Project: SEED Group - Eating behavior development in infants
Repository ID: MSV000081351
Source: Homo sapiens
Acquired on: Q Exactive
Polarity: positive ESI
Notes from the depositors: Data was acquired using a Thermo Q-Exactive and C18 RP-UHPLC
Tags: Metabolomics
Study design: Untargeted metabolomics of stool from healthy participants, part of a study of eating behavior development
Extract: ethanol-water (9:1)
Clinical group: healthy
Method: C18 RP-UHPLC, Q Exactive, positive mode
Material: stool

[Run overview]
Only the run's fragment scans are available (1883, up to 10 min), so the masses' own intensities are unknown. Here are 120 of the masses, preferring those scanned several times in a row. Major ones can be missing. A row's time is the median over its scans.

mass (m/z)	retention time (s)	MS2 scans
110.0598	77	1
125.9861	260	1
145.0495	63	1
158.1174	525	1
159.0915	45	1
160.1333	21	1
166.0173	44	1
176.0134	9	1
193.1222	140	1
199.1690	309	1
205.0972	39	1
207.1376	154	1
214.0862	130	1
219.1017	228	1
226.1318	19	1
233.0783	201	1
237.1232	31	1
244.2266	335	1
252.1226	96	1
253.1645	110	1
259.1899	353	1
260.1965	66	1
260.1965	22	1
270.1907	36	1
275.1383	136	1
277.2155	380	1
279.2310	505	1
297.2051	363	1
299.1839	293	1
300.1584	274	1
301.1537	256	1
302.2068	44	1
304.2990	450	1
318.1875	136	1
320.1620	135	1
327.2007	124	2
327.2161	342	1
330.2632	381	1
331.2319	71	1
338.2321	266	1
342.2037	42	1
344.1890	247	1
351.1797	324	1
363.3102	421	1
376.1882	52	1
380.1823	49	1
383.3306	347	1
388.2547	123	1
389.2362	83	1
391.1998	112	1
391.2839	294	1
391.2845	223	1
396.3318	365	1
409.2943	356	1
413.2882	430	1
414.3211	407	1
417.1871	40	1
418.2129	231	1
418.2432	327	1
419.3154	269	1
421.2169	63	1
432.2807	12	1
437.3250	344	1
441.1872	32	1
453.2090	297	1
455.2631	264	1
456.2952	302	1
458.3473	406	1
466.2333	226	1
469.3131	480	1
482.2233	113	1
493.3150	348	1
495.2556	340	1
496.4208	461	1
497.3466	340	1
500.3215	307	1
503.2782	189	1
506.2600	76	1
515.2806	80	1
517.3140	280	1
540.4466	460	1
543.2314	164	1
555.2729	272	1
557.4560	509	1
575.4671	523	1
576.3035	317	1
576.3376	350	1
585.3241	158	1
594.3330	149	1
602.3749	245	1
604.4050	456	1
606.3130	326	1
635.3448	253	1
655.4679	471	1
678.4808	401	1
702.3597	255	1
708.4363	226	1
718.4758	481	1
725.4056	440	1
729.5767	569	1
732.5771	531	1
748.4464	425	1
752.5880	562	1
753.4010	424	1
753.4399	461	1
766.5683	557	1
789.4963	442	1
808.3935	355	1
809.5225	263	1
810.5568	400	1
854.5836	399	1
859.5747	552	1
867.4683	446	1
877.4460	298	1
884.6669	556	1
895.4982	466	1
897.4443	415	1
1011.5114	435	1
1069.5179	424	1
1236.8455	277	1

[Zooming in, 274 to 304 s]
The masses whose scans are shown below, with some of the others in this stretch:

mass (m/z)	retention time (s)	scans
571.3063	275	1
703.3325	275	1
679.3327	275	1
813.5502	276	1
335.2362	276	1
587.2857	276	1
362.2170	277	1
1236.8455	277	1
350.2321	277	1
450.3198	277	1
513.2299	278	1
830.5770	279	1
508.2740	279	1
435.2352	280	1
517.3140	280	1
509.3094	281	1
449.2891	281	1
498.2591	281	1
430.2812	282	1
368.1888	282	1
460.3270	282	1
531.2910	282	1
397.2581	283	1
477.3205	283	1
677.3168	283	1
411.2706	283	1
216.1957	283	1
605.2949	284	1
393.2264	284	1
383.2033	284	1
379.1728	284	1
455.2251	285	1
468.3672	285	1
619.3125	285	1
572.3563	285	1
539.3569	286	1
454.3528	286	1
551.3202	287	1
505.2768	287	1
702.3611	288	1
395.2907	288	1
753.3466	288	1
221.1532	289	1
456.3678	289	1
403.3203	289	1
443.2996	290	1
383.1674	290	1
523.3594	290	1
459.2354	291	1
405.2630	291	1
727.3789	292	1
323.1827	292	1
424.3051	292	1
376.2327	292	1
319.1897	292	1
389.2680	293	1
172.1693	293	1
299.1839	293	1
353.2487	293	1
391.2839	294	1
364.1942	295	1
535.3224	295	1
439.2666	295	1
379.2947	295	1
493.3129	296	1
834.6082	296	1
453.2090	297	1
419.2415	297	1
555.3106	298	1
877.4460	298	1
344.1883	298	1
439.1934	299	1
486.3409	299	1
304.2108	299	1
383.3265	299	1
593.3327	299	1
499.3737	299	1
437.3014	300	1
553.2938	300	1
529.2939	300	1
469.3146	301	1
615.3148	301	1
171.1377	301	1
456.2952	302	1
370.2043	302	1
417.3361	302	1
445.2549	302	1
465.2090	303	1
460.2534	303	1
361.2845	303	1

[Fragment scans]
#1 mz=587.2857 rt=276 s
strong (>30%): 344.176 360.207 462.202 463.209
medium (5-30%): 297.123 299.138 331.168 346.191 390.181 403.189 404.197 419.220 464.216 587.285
C33H39N4O6+; most likely C33H38N4O6 as [M+H]+. No structure assigned. Likely class: Tetrapyrroles and derivatives.
Peak formulas, by exact mass: 587.285 = precursor; 464.216 = C26H30N3O5+ loss of C7H9NO; 463.209 = C28H31O6+ loss of C5H8N4; 462.202 = C26H28N3O5+ loss of C7H11NO; 419.220 = C27H31O4+ loss of C6H8N4O2; 404.197 = C24H26N3O3+ loss of C9H13NO3; 390.181 = C23H24N3O3+ loss of C10H15NO3; 360.207 = C23H26N3O+; 346.191 = C22H24N3O+; 344.176 = C22H22N3O+; 299.138 = C17H19N2O3+; 297.123 = C17H17N2O3+
Chance of each structure for C33H38N4O6 [M+H]+: C=CC1=C(C)C(=O)NC1=CC1=NC(=Cc2[nH]c(CC3NC(=O)C(CC)=C3C)c(C)c2CCC(=O)O)C(CCC(=O)O)=C1C (in silico) (0.12); other (0.88)

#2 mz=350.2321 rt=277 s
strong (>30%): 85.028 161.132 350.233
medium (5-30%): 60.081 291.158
Composition C20H32NO4+; not identified further. Likely class: Fatty Acyls.
Peak formulas, by exact mass: 350.233 = precursor; 291.158 = C17H23O4+ loss of C3H9N; 161.132 = C12H17+ loss of C8H15NO4; 85.028 = C4H5O2+; 60.081 = C3H10N+

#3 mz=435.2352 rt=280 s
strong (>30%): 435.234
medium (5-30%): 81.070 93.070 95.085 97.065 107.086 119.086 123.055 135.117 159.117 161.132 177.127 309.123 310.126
Low-mass fragments fit 161.132 C12H17+, 159.117 C12H15+, 135.117 C10H15+, 119.086 C9H11+, 107.086 C8H11+, 95.085 C7H11+, 93.070 C7H9+, 81.070 C6H9+.

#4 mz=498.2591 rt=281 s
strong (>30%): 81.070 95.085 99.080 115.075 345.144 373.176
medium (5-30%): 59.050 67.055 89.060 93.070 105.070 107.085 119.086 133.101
Low-mass fragments fit 133.101 C10H13+, 119.086 C9H11+, 107.085 C8H11+, 105.070 C8H9+, 95.085 C7H11+, 93.070 C7H9+, 89.060 C4H9O2+, 81.070 C6H9+, 67.055 C5H7+, 59.050 C3H7O+. Possible markers: 89.060 (polyethylene glycol unit). Formula candidates: C25H41NO7P+, score 0.16.

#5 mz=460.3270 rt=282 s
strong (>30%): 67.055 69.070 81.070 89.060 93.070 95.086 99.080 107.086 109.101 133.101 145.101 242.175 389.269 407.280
Composition C24H46NO7+; not identified further.
Peak formulas, by exact mass: 407.280 = C24H39O5+ loss of 2 H2O + NH3; 389.269 = C24H37O4+; 242.175 = C13H24NO3+; 145.101 = C11H13+; 133.101 = C10H13+; 109.101 = C8H13+; 107.086 = C8H11+; 99.080 = C6H11O+; 95.086 = C7H11+; 93.070 = C7H9+; 81.070 = C6H9+; 69.070 = C5H9+; 67.055 = C5H7+

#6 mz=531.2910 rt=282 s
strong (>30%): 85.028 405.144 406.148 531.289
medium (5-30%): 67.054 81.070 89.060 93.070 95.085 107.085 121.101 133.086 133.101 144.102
Low-mass fragments fit 133.101 C10H13+, 107.085 C8H11+, 95.085 C7H11+, 93.070 C7H9+, 89.060 C4H9O2+, 85.028 C4H5O2+, 81.070 C6H9+, 67.054 C5H7+. Possible markers: 89.060 (polyethylene glycol unit).

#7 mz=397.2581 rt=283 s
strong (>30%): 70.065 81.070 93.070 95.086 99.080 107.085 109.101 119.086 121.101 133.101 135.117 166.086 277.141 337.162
Low-mass fragments fit 135.117 C10H15+, 133.101 C10H13+, 119.086 C9H11+, 109.101 C8H13+, 107.085 C8H11+, 95.086 C7H11+, 93.070 C7H9+, 81.070 C6H9+, 70.065 C4H8N+. Possible markers: 70.065 (proline immonium).

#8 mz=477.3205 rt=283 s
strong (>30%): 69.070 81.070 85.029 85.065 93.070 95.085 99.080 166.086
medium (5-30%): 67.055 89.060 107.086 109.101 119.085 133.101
Low-mass fragments fit 133.101 C10H13+, 119.085 C9H11+, 109.101 C8H13+, 107.086 C8H11+, 95.085 C7H11+, 93.070 C7H9+, 89.060 C4H9O2+, 85.029 C4H5O2+, 81.070 C6H9+, 69.070 C5H9+, 67.055 C5H7+. Possible markers: 89.060 (polyethylene glycol unit).

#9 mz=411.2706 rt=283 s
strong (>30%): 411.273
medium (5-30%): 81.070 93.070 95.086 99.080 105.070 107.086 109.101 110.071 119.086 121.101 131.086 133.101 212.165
Low-mass fragments fit 133.101 C10H13+, 131.086 C10H11+, 119.086 C9H11+, 109.101 C8H13+, 107.086 C8H11+, 105.070 C8H9+, 95.086 C7H11+, 93.070 C7H9+, 81.070 C6H9+.

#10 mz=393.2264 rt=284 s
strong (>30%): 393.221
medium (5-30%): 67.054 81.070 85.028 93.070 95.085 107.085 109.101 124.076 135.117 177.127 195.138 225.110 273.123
Low-mass fragments fit 135.117 C10H15+, 109.101 C8H13+, 107.085 C8H11+, 95.085 C7H11+, 93.070 C7H9+, 85.028 C4H5O2+, 81.070 C6H9+, 67.054 C5H7+.

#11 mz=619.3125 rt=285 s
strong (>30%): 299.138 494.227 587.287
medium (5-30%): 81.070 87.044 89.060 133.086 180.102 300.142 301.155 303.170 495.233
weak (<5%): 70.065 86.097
C34H43N4O7+; most likely C34H42N4O7 as [M+H]+. No structure assigned. Likely class: Tetrapyrroles and derivatives.
Peak formulas, by exact mass: 587.287 = C33H39N4O6+ loss of CH4O; 494.227 = C27H32N3O6+ loss of C7H11NO; 303.170 = C17H23N2O3+; 301.155 = C17H21N2O3+; 299.138 = C17H19N2O3+; 180.102 = C10H14NO2+; 87.044 = C4H7O2+; 86.097 = C5H12N+; 81.070 = C6H9+; 70.065 = C4H8N+
Chance of each structure for C34H42N4O7 [M+H]+: CCC1=C(C)C(C=c2[nH]c(=Cc3[nH]c(C=C4NC(=O)C(C)C4C(C)OC)c(C)c3CCC(=O)O)c(CCC(=O)O)c2C)=NC1=O (0.40); other (0.60)

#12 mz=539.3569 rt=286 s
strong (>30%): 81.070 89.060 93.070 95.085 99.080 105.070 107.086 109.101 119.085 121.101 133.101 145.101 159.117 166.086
Low-mass fragments fit 159.117 C12H15+, 145.101 C11H13+, 133.101 C10H13+, 119.085 C9H11+, 109.101 C8H13+, 107.086 C8H11+, 105.070 C8H9+, 95.085 C7H11+, 93.070 C7H9+, 89.060 C4H9O2+, 81.070 C6H9+. Possible markers: 89.060 (polyethylene glycol unit).

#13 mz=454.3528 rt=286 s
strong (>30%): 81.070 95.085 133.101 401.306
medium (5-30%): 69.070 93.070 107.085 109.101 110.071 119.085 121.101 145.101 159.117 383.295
C26H48NO5+; most likely C26H44O5 as [M+NH4]+. No structure assigned. Likely class: Steroids and steroid derivatives.
Peak formulas, by exact mass: 401.306 = C26H41O3+ loss of 2 H2O + NH3; 383.295 = C26H39O2+; 159.117 = C12H15+; 145.101 = C11H13+; 133.101 = C10H13+; 119.085 = C9H11+; 109.101 = C8H13+; 107.085 = C8H11+; 95.085 = C7H11+; 93.070 = C7H9+; 81.070 = C6H9+; 69.070 = C5H9+

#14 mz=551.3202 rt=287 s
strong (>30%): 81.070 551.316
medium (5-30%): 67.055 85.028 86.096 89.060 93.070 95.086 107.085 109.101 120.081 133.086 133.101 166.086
Low-mass fragments fit 133.101 C10H13+, 120.081 C8H10N+, 109.101 C8H13+, 107.085 C8H11+, 95.086 C7H11+, 93.070 C7H9+, 89.060 C4H9O2+, 86.096 C5H12N+, 85.028 C4H5O2+, 81.070 C6H9+, 67.055 C5H7+. Possible markers: 120.081 (phenylalanine immonium), 89.060 (polyethylene glycol unit), 86.096 (leucine or isoleucine immonium).

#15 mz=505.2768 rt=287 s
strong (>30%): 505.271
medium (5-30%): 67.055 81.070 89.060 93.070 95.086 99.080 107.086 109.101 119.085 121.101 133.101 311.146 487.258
Low-mass fragments fit 133.101 C10H13+, 119.085 C9H11+, 109.101 C8H13+, 107.086 C8H11+, 95.086 C7H11+, 93.070 C7H9+, 89.060 C4H9O2+, 81.070 C6H9+, 67.055 C5H7+. Possible markers: 89.060 (polyethylene glycol unit).

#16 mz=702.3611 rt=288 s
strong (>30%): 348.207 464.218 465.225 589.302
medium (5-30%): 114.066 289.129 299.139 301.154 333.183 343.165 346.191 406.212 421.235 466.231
No annotation.

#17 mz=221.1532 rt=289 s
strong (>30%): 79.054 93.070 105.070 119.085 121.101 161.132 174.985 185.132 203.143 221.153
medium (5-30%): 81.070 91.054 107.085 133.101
Composition C14H21O2+; not identified further.
Peak formulas, by exact mass: 221.153 = precursor; 203.143 = C14H19O+ loss of H2O; 185.132 = C14H17+ loss of 2 H2O; 161.132 = C12H17+ loss of C2H4O2; 133.101 = C10H13+ loss of C4H8O2; 119.085 = C9H11+ loss of C5H10O2; 107.085 = C8H11+ loss of C6H10O2; 105.070 = C8H9+ loss of C6H12O2; 93.070 = C7H9+ loss of C7H12O2; 91.054 = C7H7+ loss of C7H14O2; 81.070 = C6H9+ loss of C8H12O2; 79.054 = C6H7+ loss of C8H14O2

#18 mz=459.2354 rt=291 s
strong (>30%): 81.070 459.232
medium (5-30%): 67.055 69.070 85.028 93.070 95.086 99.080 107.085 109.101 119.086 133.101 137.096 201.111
Low-mass fragments fit 133.101 C10H13+, 119.086 C9H11+, 109.101 C8H13+, 107.085 C8H11+, 95.086 C7H11+, 93.070 C7H9+, 85.028 C4H5O2+, 81.070 C6H9+, 69.070 C5H9+, 67.055 C5H7+.

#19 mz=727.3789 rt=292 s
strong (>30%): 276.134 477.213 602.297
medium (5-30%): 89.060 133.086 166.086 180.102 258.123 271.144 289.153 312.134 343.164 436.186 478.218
Low-mass fragments fit 89.060 C4H9O2+. Possible markers: 89.060 (polyethylene glycol unit).

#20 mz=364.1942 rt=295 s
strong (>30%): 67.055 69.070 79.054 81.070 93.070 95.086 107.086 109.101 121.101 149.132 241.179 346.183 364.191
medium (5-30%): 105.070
Precursor loses H2O to 346.183. Formula candidates: C16H30NO8+, score 0.60; C20H30NO3S+, score 0.39. If C16H30NO8+: assigned product ions: 241.179 C14H25O3+, 149.132 C11H17+, 109.101 C8H13+, 107.086 C8H11+, 105.070 C8H9+, 95.086 C7H11+, 93.070 C7H9+, 81.070 C6H9+, 79.054 C6H7+, 69.070 C5H9+, 67.055 C5H7+.

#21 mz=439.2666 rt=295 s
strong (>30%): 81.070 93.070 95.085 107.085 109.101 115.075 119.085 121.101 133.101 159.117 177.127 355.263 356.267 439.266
Tentative composition C20H40KN4O4+. This ion alone may not settle the call.
Peak formulas, by exact mass: 439.266 = precursor; 356.267 = C17H39KN3O2+ loss of C3HNO2; 177.127 = C12H17O+; 159.117 = C12H15+; 133.101 = C10H13+; 119.085 = C9H11+; 115.075 = C6H11O2+; 109.101 = C8H13+; 107.085 = C8H11+; 95.085 = C7H11+; 93.070 = C7H9+; 81.070 = C6H9+

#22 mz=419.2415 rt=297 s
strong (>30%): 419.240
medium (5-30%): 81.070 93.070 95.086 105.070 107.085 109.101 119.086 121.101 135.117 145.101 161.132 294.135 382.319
Low-mass fragments fit 161.132 C12H17+, 145.101 C11H13+, 135.117 C10H15+, 119.086 C9H11+, 109.101 C8H13+, 107.085 C8H11+, 105.070 C8H9+, 95.086 C7H11+, 93.070 C7H9+, 81.070 C6H9+.

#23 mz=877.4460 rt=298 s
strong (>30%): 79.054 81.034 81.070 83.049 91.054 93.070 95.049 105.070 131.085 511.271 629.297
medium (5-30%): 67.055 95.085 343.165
Low-mass fragments fit 131.085 C10H11+, 105.070 C8H9+, 95.085 C7H11+, 93.070 C7H9+, 91.054 C7H7+, 83.049 C5H7O+, 81.070 C6H9+, 79.054 C6H7+, 67.055 C5H7+. Possible markers: 91.054 (benzyl or tropylium).

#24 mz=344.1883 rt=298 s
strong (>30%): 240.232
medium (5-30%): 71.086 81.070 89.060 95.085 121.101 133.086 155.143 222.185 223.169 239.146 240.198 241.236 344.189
C17H30NO4S+; most likely C17H29NO4S as [M+H]+. No structure assigned. This scan alone may not settle the call.
Peak formulas, by exact mass: 344.189 = precursor; 240.232 = C15H30NO+ loss of C2O3S; 239.146 = C14H23OS+ loss of C3H7NO3; 223.169 = C14H23O2+ loss of C3H7NO2S; 222.185 = C14H24NO+ loss of C3H6O3S; 155.143 = C10H19O+ loss of C7H11NO3S; 95.085 = C7H11+; 81.070 = C6H9+; 71.086 = C5H11+

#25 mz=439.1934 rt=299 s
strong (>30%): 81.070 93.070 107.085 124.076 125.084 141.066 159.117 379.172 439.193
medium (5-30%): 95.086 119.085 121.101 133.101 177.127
C20H32NaO9+; most likely C20H32O9 as [M+Na]+. No structure assigned. This scan alone may not settle the call.
Peak formulas, by exact mass: 439.193 = precursor; 379.172 = C18H28NaO7+ loss of C2H4O2; 177.127 = C12H17O+; 159.117 = C12H15+; 133.101 = C10H13+; 119.085 = C9H11+; 107.085 = C8H11+; 95.086 = C7H11+; 93.070 = C7H9+; 81.070 = C6H9+

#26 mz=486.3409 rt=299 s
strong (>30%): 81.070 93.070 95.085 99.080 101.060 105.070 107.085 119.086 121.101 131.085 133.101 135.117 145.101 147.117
Tentative composition C26H48NO7+.
Peak formulas, by exact mass: 147.117 = C11H15+; 145.101 = C11H13+; 135.117 = C10H15+; 133.101 = C10H13+; 131.085 = C10H11+; 119.086 = C9H11+; 107.085 = C8H11+; 105.070 = C8H9+; 101.060 = C5H9O2+; 99.080 = C6H11O+; 95.085 = C7H11+; 93.070 = C7H9+; 81.070 = C6H9+

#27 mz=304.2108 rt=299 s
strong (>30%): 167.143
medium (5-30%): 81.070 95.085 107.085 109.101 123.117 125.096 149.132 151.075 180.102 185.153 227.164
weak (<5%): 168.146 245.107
C15H30NO5+; most likely C15H26O5 as [M+NH4]+. No structure assigned.
Peak formulas, by exact mass: 227.164 = C13H23O3+ loss of C2H7NO2; 185.153 = C11H21O2+ loss of C4H9NO3; 167.143 = C11H19O+ loss of C4H11NO4; 151.075 = C9H11O2+; 149.132 = C11H17+; 125.096 = C8H13O+ loss of C7H17NO4; 123.117 = C9H15+ loss of C6H15NO5; 109.101 = C8H13+ loss of C7H17NO5; 107.085 = C8H11+; 95.085 = C7H11+; 81.070 = C6H9+

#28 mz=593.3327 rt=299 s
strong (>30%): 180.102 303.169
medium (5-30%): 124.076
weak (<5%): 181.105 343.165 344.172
Likely Urobilinogen, CCC1=C(C)C(Cc2[nH]c(Cc3[nH]c(CC4NC(=O)C(C)=C4CC)c(C)c3CCC(=O)O)c(CCC(=O)O)c2C)NC1=O (C33H44N4O6, [M+H]+). Likely class: Tetrapyrroles and derivatives.
Peak formulas, by exact mass: 303.169 = C17H23N2O3+; 180.102 = C10H14NO2+; 124.076 = C7H10NO+
Chance of each structure for C33H44N4O6 [M+H]+: Urobilinogen, CCC1=C(C)C(Cc2[nH]c(Cc3[nH]c(CC4NC(=O)C(C)=C4CC)c(C)c3CCC(=O)O)c(CCC(=O)O)c2C)NC1=O (0.70); CCC1=C(C)C(Cc2[nH]c(Cc3[nH]c(CC4NC(=O)C(CC)=C4C)c(C)c3CCC(=O)O)c(CCC(=O)O)c2C)NC1=O (0.06); other (0.24)

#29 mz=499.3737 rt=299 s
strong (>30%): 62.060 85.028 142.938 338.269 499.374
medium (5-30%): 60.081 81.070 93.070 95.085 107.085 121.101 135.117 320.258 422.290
C27H51N2O6+; most likely C27H50N2O6 as [M+H]+. No structure assigned. Likely class: Fatty Acyls.
Peak formulas, by exact mass: 499.374 = precursor; 422.290 = C24H40NO5+; 338.269 = C20H36NO3+ loss of C7H15NO3; 320.258 = C20H34NO2+ loss of C7H17NO4; 135.117 = C10H15+; 107.085 = C8H11+; 95.085 = C7H11+; 93.070 = C7H9+; 85.028 = C4H5O2+; 81.070 = C6H9+; 62.060 = C2H8NO+; 60.081 = C3H10N+

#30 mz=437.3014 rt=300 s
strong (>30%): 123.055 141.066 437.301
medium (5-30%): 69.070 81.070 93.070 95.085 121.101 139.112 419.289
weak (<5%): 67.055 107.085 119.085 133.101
C24H41N2O5+; most likely C24H40N2O5 as [M+H]+. No structure assigned.
Peak formulas, by exact mass: 437.301 = precursor; 419.289 = C24H39N2O4+ loss of H2O; 141.066 = C6H9N2O2+; 139.112 = C9H15O+; 133.101 = C10H13+; 123.055 = C6H7N2O+; 119.085 = C9H11+; 107.085 = C8H11+; 95.085 = C7H11+; 93.070 = C7H9+; 81.070 = C6H9+; 69.070 = C5H9+; 67.055 = C5H7+

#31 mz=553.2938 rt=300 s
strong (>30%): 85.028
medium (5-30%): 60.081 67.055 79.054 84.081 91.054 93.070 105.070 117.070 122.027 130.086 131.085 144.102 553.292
Low-mass fragments fit 131.085 C10H11+, 117.070 C9H9+, 105.070 C8H9+, 93.070 C7H9+, 91.054 C7H7+, 85.028 C4H5O2+, 84.081 C5H10N+, 79.054 C6H7+, 67.055 C5H7+, 60.081 C3H10N+. Possible markers: 85.028 (the acylcarnitine marker). Formula candidates: C28H45N2O7S+, score 0.11.

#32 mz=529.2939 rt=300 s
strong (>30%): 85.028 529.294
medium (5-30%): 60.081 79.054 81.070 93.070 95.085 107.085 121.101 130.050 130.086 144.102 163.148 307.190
Tentative composition C29H46NaO5S+. This ion alone may not settle the call.
Peak formulas, by exact mass: 529.294 = precursor; 163.148 = C12H19+; 107.085 = C8H11+; 95.085 = C7H11+; 93.070 = C7H9+; 85.028 = C4H5O2+; 81.070 = C6H9+; 79.054 = C6H7+

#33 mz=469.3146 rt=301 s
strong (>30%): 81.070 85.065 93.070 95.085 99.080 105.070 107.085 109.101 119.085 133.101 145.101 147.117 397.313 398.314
Tentative composition C26H45O7+. This ion alone may not settle the call.
Peak formulas, by exact mass: 147.117 = C11H15+; 145.101 = C11H13+; 133.101 = C10H13+; 119.085 = C9H11+; 109.101 = C8H13+; 107.085 = C8H11+; 105.070 = C8H9+; 99.080 = C6H11O+; 95.085 = C7H11+; 93.070 = C7H9+; 85.065 = C5H9O+; 81.070 = C6H9+

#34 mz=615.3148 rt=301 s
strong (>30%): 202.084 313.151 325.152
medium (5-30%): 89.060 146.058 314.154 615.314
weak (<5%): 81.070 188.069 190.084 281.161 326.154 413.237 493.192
Elutes with scan 28, and together they fit one molecule, C33H44N4O6, as [M+H]+ there and [M+Na]+ here. Likely Urobilinogen, CCC1=C(C)C(Cc2[nH]c(Cc3[nH]c(CC4NC(=O)C(C)=C4CC)c(C)c3CCC(=O)O)c(CCC(=O)O)c2C)NC1=O (C33H44N4O6, [M+Na]+). Likely class: Tetrapyrroles and derivatives.
Peak formulas, by exact mass: 615.314 = precursor; 413.237 = C17H34N4NaO6+; 202.084 = C10H13NNaO2+; 146.058 = C7H9NNaO+
Chance of each structure for C33H44N4O6 [M+Na]+: Urobilinogen, CCC1=C(C)C(Cc2[nH]c(Cc3[nH]c(CC4NC(=O)C(C)=C4CC)c(C)c3CCC(=O)O)c(CCC(=O)O)c2C)NC1=O (0.72); CCC1=C(C)C(Cc2[nH]c(Cc3[nH]c(CC4NC(=O)C(CC)=C4C)c(C)c3CCC(=O)O)c(CCC(=O)O)c2C)NC1=O (0.08); other (0.20)

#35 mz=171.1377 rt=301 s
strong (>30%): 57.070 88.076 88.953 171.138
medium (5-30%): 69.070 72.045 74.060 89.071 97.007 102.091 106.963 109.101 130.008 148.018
Composition C10H19O2+; not identified further.

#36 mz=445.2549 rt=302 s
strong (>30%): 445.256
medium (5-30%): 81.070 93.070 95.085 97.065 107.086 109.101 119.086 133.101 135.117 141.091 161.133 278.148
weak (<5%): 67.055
Low-mass fragments fit 161.133 C12H17+, 135.117 C10H15+, 133.101 C10H13+, 119.086 C9H11+, 109.101 C8H13+, 107.086 C8H11+, 95.085 C7H11+, 93.070 C7H9+, 81.070 C6H9+, 67.055 C5H7+. Formula candidates: C21H37N2O8+, score 0.19.

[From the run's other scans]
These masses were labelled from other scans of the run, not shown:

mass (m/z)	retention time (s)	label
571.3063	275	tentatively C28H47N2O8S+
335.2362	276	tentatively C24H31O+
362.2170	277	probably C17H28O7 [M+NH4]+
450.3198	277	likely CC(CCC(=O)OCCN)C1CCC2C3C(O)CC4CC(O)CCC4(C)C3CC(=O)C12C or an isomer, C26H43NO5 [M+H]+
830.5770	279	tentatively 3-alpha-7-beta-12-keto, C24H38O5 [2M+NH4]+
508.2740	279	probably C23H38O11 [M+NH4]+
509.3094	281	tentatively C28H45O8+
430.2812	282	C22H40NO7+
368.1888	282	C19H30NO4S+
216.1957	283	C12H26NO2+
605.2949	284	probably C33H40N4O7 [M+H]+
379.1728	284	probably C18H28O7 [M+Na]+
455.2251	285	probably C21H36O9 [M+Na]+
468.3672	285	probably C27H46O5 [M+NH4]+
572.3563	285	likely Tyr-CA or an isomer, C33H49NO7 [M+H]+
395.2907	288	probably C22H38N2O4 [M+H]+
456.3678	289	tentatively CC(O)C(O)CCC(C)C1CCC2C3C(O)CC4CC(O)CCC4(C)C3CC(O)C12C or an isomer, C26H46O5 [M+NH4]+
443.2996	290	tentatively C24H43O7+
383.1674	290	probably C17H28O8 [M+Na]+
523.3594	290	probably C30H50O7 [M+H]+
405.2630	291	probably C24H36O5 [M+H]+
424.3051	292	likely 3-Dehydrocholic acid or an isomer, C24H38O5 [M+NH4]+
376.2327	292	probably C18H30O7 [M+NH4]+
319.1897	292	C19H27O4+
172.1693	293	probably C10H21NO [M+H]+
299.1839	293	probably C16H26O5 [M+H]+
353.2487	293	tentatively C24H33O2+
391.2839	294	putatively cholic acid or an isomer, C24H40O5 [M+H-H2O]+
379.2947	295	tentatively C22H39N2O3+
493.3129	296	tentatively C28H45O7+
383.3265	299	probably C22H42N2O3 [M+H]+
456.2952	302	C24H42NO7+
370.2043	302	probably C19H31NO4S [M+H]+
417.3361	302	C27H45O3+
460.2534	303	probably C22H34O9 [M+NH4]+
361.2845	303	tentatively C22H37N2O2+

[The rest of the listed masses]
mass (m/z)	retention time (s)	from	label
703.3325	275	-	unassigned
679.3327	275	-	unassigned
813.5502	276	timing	probably [2M+H]+ of the molecule that gives 830.5770 (tentatively 3-alpha-7-beta-12-keto)
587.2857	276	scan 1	probably C33H38N4O6 [M+H]+
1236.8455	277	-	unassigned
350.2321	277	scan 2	C20H32NO4+
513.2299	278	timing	probably [M+Na]+ of the molecule that gives 508.2740 (C23H38O11)
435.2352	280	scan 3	unassigned
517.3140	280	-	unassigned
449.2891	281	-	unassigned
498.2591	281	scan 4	unassigned
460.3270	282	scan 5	C24H46NO7+
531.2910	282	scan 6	unassigned
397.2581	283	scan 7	unassigned
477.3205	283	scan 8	unassigned
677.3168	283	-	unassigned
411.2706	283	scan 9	unassigned
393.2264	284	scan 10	unassigned
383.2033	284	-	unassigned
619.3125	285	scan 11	probably C34H42N4O7 [M+H]+
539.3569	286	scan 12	unassigned
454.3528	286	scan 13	probably C26H44O5 [M+NH4]+
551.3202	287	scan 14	unassigned
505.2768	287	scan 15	unassigned
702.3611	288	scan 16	unassigned
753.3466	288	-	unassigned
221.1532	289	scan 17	C14H21O2+
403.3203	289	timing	probably [M+H-2H2O]+ of the molecule that gives 456.3678 (C26H46O5)
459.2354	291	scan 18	unassigned
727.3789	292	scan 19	unassigned
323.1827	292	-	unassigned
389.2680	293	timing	probably [M+H-H2O]+ of the molecule that gives 424.3051 (likely 3-Dehydrocholic acid or an isomer)
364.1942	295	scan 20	unassigned
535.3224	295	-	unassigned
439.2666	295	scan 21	tentatively C20H40KN4O4+
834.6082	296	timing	probably [2M+NH4]+ of the molecule that gives 391.2839 (putatively cholic acid or an isomer)
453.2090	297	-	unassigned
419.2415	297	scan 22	unassigned
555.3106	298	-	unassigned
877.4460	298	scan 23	unassigned
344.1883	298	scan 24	probably C17H29NO4S [M+H]+
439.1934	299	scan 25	probably C20H32O9 [M+Na]+
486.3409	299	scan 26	tentatively C26H48NO7+
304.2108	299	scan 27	probably C15H26O5 [M+NH4]+
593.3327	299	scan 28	likely Urobilinogen, C33H44N4O6 [M+H]+
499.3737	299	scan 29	probably C27H50N2O6 [M+H]+
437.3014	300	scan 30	probably C24H40N2O5 [M+H]+
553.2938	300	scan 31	unassigned
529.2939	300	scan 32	tentatively C29H46NaO5S+
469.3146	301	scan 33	tentatively C26H45O7+
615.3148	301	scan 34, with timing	probably [M+Na]+ of the molecule that gives 593.3327 (likely Urobilinogen)
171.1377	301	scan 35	probably C10H19O2+
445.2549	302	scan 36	unassigned
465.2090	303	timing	probably [M+Na]+ of the molecule that gives 460.2534 (C22H34O9)

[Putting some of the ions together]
- At 279 s, 2 masses probably come from one molecule, tentatively 3-alpha-7-beta-12-keto (C24H38O5): 830.5770 [2M+NH4]+ and 813.5502 [2M+H]+.
- At 279 s, 2 masses probably come from one molecule, C23H38O11: 508.2740 [M+NH4]+ and 513.2299 [M+Na]+.
- At 289 s, 2 masses probably come from one molecule, tentatively CC(O)C(O)CCC(C)C1CCC2C3C(O)CC4CC(O)CCC4(C)C3CC(O)C12C or an isomer (C26H46O5): 456.3678 [M+NH4]+ and 403.3203 [M+H-2H2O]+.
- At 292 s, 2 masses probably come from one molecule, likely 3-Dehydrocholic acid or an isomer (C24H38O5): 424.3051 [M+NH4]+ and 389.2680 [M+H-H2O]+.
- At 294 s, 2 masses probably come from one molecule, putatively cholic acid or an isomer (C24H40O5): 391.2839 [M+H-H2O]+ and 834.6082 [2M+NH4]+.
- At 299 s, 2 masses probably come from one molecule, likely Urobilinogen (C33H44N4O6): 593.3327 [M+H]+ and 615.3148 [M+Na]+.
- At 303 s, 2 masses probably come from one molecule, C22H34O9: 460.2534 [M+NH4]+ and 465.2090 [M+Na]+.